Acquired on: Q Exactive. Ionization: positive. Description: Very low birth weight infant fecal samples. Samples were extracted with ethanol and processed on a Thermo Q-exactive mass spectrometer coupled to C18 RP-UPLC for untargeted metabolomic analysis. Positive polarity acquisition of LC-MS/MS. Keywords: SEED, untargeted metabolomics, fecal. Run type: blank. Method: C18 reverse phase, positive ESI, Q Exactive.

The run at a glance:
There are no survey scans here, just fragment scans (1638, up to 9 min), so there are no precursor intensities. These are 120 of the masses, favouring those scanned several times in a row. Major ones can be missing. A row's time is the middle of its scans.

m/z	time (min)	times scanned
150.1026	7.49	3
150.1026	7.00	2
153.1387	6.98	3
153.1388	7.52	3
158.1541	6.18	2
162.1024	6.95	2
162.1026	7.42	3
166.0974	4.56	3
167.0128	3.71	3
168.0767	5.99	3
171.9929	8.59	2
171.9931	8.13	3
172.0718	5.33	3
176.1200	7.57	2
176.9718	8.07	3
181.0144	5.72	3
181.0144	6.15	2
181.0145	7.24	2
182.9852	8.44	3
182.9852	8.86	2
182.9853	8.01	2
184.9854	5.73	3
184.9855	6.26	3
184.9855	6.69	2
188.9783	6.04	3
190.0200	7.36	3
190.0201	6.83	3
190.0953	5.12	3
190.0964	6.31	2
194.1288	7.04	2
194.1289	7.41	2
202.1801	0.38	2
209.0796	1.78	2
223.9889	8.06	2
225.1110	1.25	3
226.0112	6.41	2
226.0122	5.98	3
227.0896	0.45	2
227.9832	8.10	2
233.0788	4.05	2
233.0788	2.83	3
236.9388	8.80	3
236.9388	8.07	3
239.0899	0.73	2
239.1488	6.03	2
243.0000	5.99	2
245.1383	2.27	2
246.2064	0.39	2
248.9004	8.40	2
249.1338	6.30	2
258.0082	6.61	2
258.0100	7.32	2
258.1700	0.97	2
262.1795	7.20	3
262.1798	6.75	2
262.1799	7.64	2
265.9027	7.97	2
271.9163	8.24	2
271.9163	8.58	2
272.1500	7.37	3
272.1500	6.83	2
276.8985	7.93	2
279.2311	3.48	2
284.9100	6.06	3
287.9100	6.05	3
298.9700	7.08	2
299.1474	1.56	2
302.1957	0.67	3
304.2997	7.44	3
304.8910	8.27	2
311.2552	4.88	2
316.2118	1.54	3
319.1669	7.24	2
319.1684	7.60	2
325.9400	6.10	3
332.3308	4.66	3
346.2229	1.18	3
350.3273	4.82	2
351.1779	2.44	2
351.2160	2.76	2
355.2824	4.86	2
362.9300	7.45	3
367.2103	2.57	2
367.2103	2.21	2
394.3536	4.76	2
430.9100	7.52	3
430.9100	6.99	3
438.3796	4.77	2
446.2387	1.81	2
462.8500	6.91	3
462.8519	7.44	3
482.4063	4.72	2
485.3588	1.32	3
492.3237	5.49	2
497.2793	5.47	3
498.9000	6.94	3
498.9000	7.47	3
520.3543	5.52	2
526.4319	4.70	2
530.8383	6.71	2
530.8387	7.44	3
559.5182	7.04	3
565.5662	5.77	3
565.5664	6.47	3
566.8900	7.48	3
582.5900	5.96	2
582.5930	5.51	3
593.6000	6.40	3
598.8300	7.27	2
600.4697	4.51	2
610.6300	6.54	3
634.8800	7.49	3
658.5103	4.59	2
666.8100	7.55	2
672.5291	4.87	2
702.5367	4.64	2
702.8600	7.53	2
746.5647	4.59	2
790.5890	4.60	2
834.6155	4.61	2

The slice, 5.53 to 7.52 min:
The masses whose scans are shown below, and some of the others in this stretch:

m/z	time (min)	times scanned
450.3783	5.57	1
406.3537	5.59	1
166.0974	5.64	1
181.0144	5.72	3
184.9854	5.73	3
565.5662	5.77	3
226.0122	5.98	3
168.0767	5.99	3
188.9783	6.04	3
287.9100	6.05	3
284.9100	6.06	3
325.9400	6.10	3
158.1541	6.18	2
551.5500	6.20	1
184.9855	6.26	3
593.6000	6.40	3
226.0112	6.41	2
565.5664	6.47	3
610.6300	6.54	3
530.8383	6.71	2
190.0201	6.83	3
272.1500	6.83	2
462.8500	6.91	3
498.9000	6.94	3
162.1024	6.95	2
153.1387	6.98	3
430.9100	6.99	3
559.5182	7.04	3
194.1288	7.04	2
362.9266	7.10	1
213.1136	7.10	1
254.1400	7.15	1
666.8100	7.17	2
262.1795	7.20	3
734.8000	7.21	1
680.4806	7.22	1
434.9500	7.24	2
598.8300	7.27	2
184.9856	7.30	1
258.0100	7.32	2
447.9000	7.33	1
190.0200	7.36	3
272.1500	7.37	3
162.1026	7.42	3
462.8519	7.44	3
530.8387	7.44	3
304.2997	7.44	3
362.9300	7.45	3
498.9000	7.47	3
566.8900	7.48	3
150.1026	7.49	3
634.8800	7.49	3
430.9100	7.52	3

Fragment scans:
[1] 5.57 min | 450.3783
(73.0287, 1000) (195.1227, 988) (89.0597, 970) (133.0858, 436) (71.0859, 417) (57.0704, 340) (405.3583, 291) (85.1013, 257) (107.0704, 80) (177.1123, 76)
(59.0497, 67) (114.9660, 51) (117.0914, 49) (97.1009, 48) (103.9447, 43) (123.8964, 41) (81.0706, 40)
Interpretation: C24H52NO6+; most likely C24H48O6 as [M+NH4]+. No structure assigned.
Chance of each structure for C24H48O6 [M+NH4]+: CCCCCCCCCCCCCCCOCCOCCOCCOCCOC=O (in silico) 20%; something else 80%
Annotated peaks: 405.3583: C23H49O5+ (CH3NO lost); 195.1227: C8H19O5+; 117.0914: C6H13O2+; 107.0704: C4H11O3+; 97.1009: C7H13+; 85.1013: C6H13+; 73.0287: C3H5O2+; 71.0859: C5H11+; 59.0497: C3H7O+; 57.0704: C4H9+

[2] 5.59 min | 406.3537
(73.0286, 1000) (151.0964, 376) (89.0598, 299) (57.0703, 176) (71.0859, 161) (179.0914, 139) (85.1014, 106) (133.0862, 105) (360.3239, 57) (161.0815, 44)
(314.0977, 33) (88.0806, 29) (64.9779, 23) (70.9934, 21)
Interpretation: C22H48NO5+; most likely C22H44O5 as [M+NH4]+. No structure assigned.
Chance of each structure for C22H44O5 [M+NH4]+: CCCCCCCCCCCCCCCOCCOCCOCCOC=O (in silico) 16%; something else 84%
Annotated peaks: 179.0914: C7H15O5+; 161.0815: C7H13O4+; 151.0964: C6H15O4+; 85.1014: C6H13+; 73.0286: C3H5O2+; 71.0859: C5H11+; 57.0703: C4H9+

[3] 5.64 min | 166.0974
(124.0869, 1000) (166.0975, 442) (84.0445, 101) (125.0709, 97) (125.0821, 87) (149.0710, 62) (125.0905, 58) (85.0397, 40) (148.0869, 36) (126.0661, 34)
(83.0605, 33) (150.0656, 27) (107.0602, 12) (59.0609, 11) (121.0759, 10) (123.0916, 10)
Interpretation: The ion is C8H12N3O+.
Annotated peaks: 166.0975: C8H12N3O+ (precursor); 149.0710: C8H9N2O+ (NH3 lost); 125.0709: C6H9N2O+ (C2H3N lost); 124.0869: C6H10N3+ (C2H2O lost); 84.0445: C4H6NO+ (C4H6N2 lost)

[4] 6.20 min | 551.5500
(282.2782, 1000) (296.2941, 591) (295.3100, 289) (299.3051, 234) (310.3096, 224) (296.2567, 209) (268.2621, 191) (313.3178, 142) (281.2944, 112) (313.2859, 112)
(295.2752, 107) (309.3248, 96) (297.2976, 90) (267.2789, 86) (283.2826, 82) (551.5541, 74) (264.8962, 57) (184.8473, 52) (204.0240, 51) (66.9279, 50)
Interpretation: C35H71N2O2+; most likely C35H70N2O2 as [M+H]+. No structure assigned.
Chance of each structure for C35H70N2O2 [M+H]+: N-[2-(hexadecanoylamino)ethyl]heptadecanamide, CCCCCCCCCCCCCCCCC(=O)NCCNC(=O)CCCCCCCCCCCCCCC 52%; N-[3-(hexadecanoylamino)propyl]hexadecanamide, CCCCCCCCCCCCCCCC(=O)NCCCNC(=O)CCCCCCCCCCCCCCC 8%; something else 40%
Annotated peaks: 551.5541: C35H71N2O2+ (precursor); 313.2859: C18H37N2O2+; 310.3096: C20H40NO+; 309.3248: C20H41N2+; 299.3051: C18H39N2O+; 296.2941: C19H38NO+; 296.2567: C18H34NO2+; 295.3100: C19H39N2+; 295.2752: C18H35N2O+; 282.2782: C18H36NO+; 281.2944: C18H37N2+; 268.2621: C17H34NO+; 267.2789: C17H35N2+

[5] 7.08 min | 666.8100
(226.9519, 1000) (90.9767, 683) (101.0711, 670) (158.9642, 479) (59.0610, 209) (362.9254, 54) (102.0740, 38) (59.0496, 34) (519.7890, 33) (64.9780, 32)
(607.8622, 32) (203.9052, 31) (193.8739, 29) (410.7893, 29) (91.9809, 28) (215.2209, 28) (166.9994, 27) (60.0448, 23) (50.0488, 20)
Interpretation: Reads as inorganic or metal-containing ion.

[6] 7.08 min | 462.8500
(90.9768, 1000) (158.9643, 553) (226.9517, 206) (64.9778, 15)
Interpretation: Reads as salt cluster ion (C4H8O10Cl2Na6K+).

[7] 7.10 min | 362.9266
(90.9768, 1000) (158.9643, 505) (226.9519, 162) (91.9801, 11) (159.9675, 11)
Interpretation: Reads as salt cluster ion.

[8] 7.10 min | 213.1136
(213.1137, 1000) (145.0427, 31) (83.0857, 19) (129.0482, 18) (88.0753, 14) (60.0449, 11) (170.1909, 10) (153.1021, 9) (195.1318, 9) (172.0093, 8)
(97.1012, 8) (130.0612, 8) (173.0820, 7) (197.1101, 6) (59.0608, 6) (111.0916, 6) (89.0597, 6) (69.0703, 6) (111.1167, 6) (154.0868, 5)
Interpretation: Best ion formula, uncertain: C12H13N4+. Another ion of the same compound would help confirm this.

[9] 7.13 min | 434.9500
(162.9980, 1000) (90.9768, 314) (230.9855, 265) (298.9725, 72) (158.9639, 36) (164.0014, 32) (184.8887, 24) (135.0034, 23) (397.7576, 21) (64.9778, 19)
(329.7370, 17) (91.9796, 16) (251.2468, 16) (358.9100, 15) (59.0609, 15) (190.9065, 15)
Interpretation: Reads as inorganic or metal-containing ion.

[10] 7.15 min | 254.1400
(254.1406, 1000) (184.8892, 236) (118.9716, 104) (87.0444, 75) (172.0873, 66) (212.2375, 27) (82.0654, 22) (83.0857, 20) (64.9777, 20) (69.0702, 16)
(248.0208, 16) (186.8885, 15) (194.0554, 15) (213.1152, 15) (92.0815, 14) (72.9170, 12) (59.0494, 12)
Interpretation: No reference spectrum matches. No formula scored well. Small ions: 87.0444 C4H7O2+, 83.0857 C6H11+, 82.0654 C5H8N+, 69.0702 C5H9+, 59.0494 C3H7O+.

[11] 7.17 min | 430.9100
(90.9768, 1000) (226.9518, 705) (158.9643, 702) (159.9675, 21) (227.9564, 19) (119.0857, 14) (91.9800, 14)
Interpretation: Reads as salt cluster ion.

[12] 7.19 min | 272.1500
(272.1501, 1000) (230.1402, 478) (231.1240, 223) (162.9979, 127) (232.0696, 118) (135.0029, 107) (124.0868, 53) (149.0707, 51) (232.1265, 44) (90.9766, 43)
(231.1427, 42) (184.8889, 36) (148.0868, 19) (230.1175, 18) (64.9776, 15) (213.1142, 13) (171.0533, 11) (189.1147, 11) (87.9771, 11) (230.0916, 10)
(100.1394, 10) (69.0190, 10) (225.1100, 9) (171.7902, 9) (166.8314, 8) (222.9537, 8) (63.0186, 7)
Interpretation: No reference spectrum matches. Candidate ion formulas, none certain: C13H22NO5+ 0.10. Losses from the precursor: C2H2O to 230.1402.

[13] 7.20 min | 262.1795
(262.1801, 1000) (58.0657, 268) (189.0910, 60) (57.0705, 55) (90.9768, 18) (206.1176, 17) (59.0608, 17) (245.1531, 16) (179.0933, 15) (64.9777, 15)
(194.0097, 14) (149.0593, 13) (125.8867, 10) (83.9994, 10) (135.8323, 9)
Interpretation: Best ion formula, uncertain: C16H24NO2+.
Chance of each structure for C16H23NO2 [M+H]+: (2,2,6,6-tetramethylpiperidin-4-yl) benzoate, CC1(C)CC(OC(=O)c2ccccc2)CC(C)(C)N1 15%; something else 85%
Annotated peaks: 262.1801: C16H24NO2+ (precursor); 245.1531: C16H21O2+ (NH3 lost); 206.1176: C12H16NO2+ (C4H8 lost); 189.0910: C12H13O2+ (C4H11N lost); 149.0593: C9H9O2+; 58.0657: C3H8N+; 57.0705: C4H9+

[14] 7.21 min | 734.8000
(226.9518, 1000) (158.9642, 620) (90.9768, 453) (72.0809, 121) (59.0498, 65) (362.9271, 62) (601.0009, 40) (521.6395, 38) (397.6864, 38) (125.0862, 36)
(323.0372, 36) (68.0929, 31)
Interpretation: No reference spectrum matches. No formula scored well. Small ions: 72.0809 C4H10N+, 59.0498 C3H7O+.

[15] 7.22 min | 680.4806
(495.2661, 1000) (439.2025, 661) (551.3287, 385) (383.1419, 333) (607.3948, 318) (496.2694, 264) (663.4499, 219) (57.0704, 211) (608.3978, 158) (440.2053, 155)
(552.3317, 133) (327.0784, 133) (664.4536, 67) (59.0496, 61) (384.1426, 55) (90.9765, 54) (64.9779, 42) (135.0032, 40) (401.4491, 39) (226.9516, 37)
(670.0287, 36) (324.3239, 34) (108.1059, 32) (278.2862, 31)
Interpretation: Likely Tris(2,4-di-tert-butylphenyl)phosphate, CC(C)(C)c1ccc(OP(=O)(Oc2ccc(C(C)(C)C)cc2C(C)(C)C)Oc2ccc(C(C)(C)C)cc2C(C)(C)C)c(C(C)(C)C)c1 (C42H63O4P, [M+NH4]+). Likely class: Organic phosphoric acids and derivatives.
Chance of each structure for C42H63O4P [M+NH4]+: Tris(2,4-di-tert-butylphenyl)phosphate, CC(C)(C)c1ccc(OP(=O)(Oc2ccc(C(C)(C)C)cc2C(C)(C)C)Oc2ccc(C(C)(C)C)cc2C(C)(C)C)c(C(C)(C)C)c1 85%; something else 15%
Annotated peaks: 663.4499: C42H64O4P+ (NH3 lost); 607.3948: C38H56O4P+ (C4H11N lost); 551.3287: C34H48O4P+; 495.2661: C30H40O4P+; 439.2025: C26H32O4P+; 383.1419: C22H24O4P+; 327.0784: C18H16O4P+; 59.0496: C3H7O+; 57.0704: C4H9+

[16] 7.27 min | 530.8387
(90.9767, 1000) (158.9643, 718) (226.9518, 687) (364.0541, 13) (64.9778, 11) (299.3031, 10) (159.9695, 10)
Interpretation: Reads as salt cluster ion (C5H9O12Cl2Na7K+).

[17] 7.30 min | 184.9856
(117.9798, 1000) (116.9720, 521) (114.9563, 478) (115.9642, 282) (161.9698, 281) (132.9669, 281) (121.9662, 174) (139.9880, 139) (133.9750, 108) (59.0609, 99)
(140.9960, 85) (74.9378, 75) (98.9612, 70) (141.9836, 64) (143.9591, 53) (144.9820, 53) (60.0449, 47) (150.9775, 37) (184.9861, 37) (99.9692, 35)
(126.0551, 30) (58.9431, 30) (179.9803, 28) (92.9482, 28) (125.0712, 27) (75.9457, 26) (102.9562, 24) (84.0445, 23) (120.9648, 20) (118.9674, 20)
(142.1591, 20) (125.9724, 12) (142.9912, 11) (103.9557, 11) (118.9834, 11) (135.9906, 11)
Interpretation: Reads as inorganic or metal-containing ion.

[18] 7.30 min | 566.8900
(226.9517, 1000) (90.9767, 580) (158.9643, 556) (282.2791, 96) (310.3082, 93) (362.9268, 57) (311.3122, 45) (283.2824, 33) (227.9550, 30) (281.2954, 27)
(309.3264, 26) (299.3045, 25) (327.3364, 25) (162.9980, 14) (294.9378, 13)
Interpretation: Reads as salt cluster ion.

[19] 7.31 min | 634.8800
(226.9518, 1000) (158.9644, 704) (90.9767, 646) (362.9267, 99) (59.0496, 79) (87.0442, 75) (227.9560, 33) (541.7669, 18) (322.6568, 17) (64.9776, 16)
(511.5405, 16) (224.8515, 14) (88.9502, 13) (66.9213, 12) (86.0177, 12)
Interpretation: Reads as salt cluster ion.

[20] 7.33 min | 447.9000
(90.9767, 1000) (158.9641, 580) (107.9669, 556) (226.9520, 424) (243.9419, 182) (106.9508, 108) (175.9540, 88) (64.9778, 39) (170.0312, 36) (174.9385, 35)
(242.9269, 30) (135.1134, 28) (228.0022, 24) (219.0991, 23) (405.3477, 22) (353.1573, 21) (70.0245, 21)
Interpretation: Reads as inorganic or metal-containing ion.

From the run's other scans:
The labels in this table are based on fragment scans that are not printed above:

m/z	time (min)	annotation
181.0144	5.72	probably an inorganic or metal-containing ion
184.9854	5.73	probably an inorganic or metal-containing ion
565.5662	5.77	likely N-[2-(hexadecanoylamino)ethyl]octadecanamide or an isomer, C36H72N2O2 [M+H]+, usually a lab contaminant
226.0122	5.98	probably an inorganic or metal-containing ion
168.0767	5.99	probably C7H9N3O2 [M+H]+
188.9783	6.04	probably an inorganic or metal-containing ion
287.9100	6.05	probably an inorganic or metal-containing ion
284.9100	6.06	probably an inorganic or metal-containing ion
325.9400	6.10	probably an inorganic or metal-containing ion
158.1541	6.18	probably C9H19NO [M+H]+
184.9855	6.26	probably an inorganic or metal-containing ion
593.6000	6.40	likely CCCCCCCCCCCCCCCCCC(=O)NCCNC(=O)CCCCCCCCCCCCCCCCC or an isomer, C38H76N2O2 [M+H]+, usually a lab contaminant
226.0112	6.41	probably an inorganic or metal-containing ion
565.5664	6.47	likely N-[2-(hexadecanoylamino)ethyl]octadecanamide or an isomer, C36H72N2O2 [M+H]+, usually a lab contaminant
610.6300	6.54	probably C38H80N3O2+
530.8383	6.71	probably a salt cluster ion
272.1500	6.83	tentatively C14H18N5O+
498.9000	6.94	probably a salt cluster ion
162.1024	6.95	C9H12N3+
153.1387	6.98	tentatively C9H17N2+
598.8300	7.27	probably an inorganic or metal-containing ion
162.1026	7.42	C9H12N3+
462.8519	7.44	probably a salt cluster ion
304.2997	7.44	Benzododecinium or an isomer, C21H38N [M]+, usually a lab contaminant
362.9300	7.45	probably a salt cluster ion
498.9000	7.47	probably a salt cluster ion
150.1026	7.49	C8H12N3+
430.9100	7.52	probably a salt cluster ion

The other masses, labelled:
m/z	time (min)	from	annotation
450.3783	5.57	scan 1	probably C24H48O6 [M+NH4]+
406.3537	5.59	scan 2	probably C22H44O5 [M+NH4]+
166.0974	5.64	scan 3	C8H12N3O+
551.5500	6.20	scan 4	probably C35H70N2O2 [M+H]+
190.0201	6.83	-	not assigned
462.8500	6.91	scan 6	probably a salt cluster ion
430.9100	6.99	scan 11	probably a salt cluster ion
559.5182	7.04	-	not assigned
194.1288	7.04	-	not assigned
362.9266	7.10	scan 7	probably a salt cluster ion
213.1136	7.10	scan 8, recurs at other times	tentatively C12H13N4+ (perhaps background, or a peak's tail)
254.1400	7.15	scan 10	not assigned
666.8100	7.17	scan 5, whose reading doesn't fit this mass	not assigned
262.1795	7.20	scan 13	tentatively C16H24NO2+
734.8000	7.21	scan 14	not assigned
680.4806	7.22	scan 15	likely Tris(2,4-di-tert-butylphenyl)phosphate, C42H63O4P [M+NH4]+, usually a lab contaminant
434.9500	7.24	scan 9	probably an inorganic or metal-containing ion
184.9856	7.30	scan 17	probably an inorganic or metal-containing ion
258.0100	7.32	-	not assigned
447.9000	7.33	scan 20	probably an inorganic or metal-containing ion
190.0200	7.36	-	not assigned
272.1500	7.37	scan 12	not assigned
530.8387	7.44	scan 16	probably a salt cluster ion
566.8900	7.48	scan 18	probably a salt cluster ion
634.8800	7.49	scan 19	probably a salt cluster ion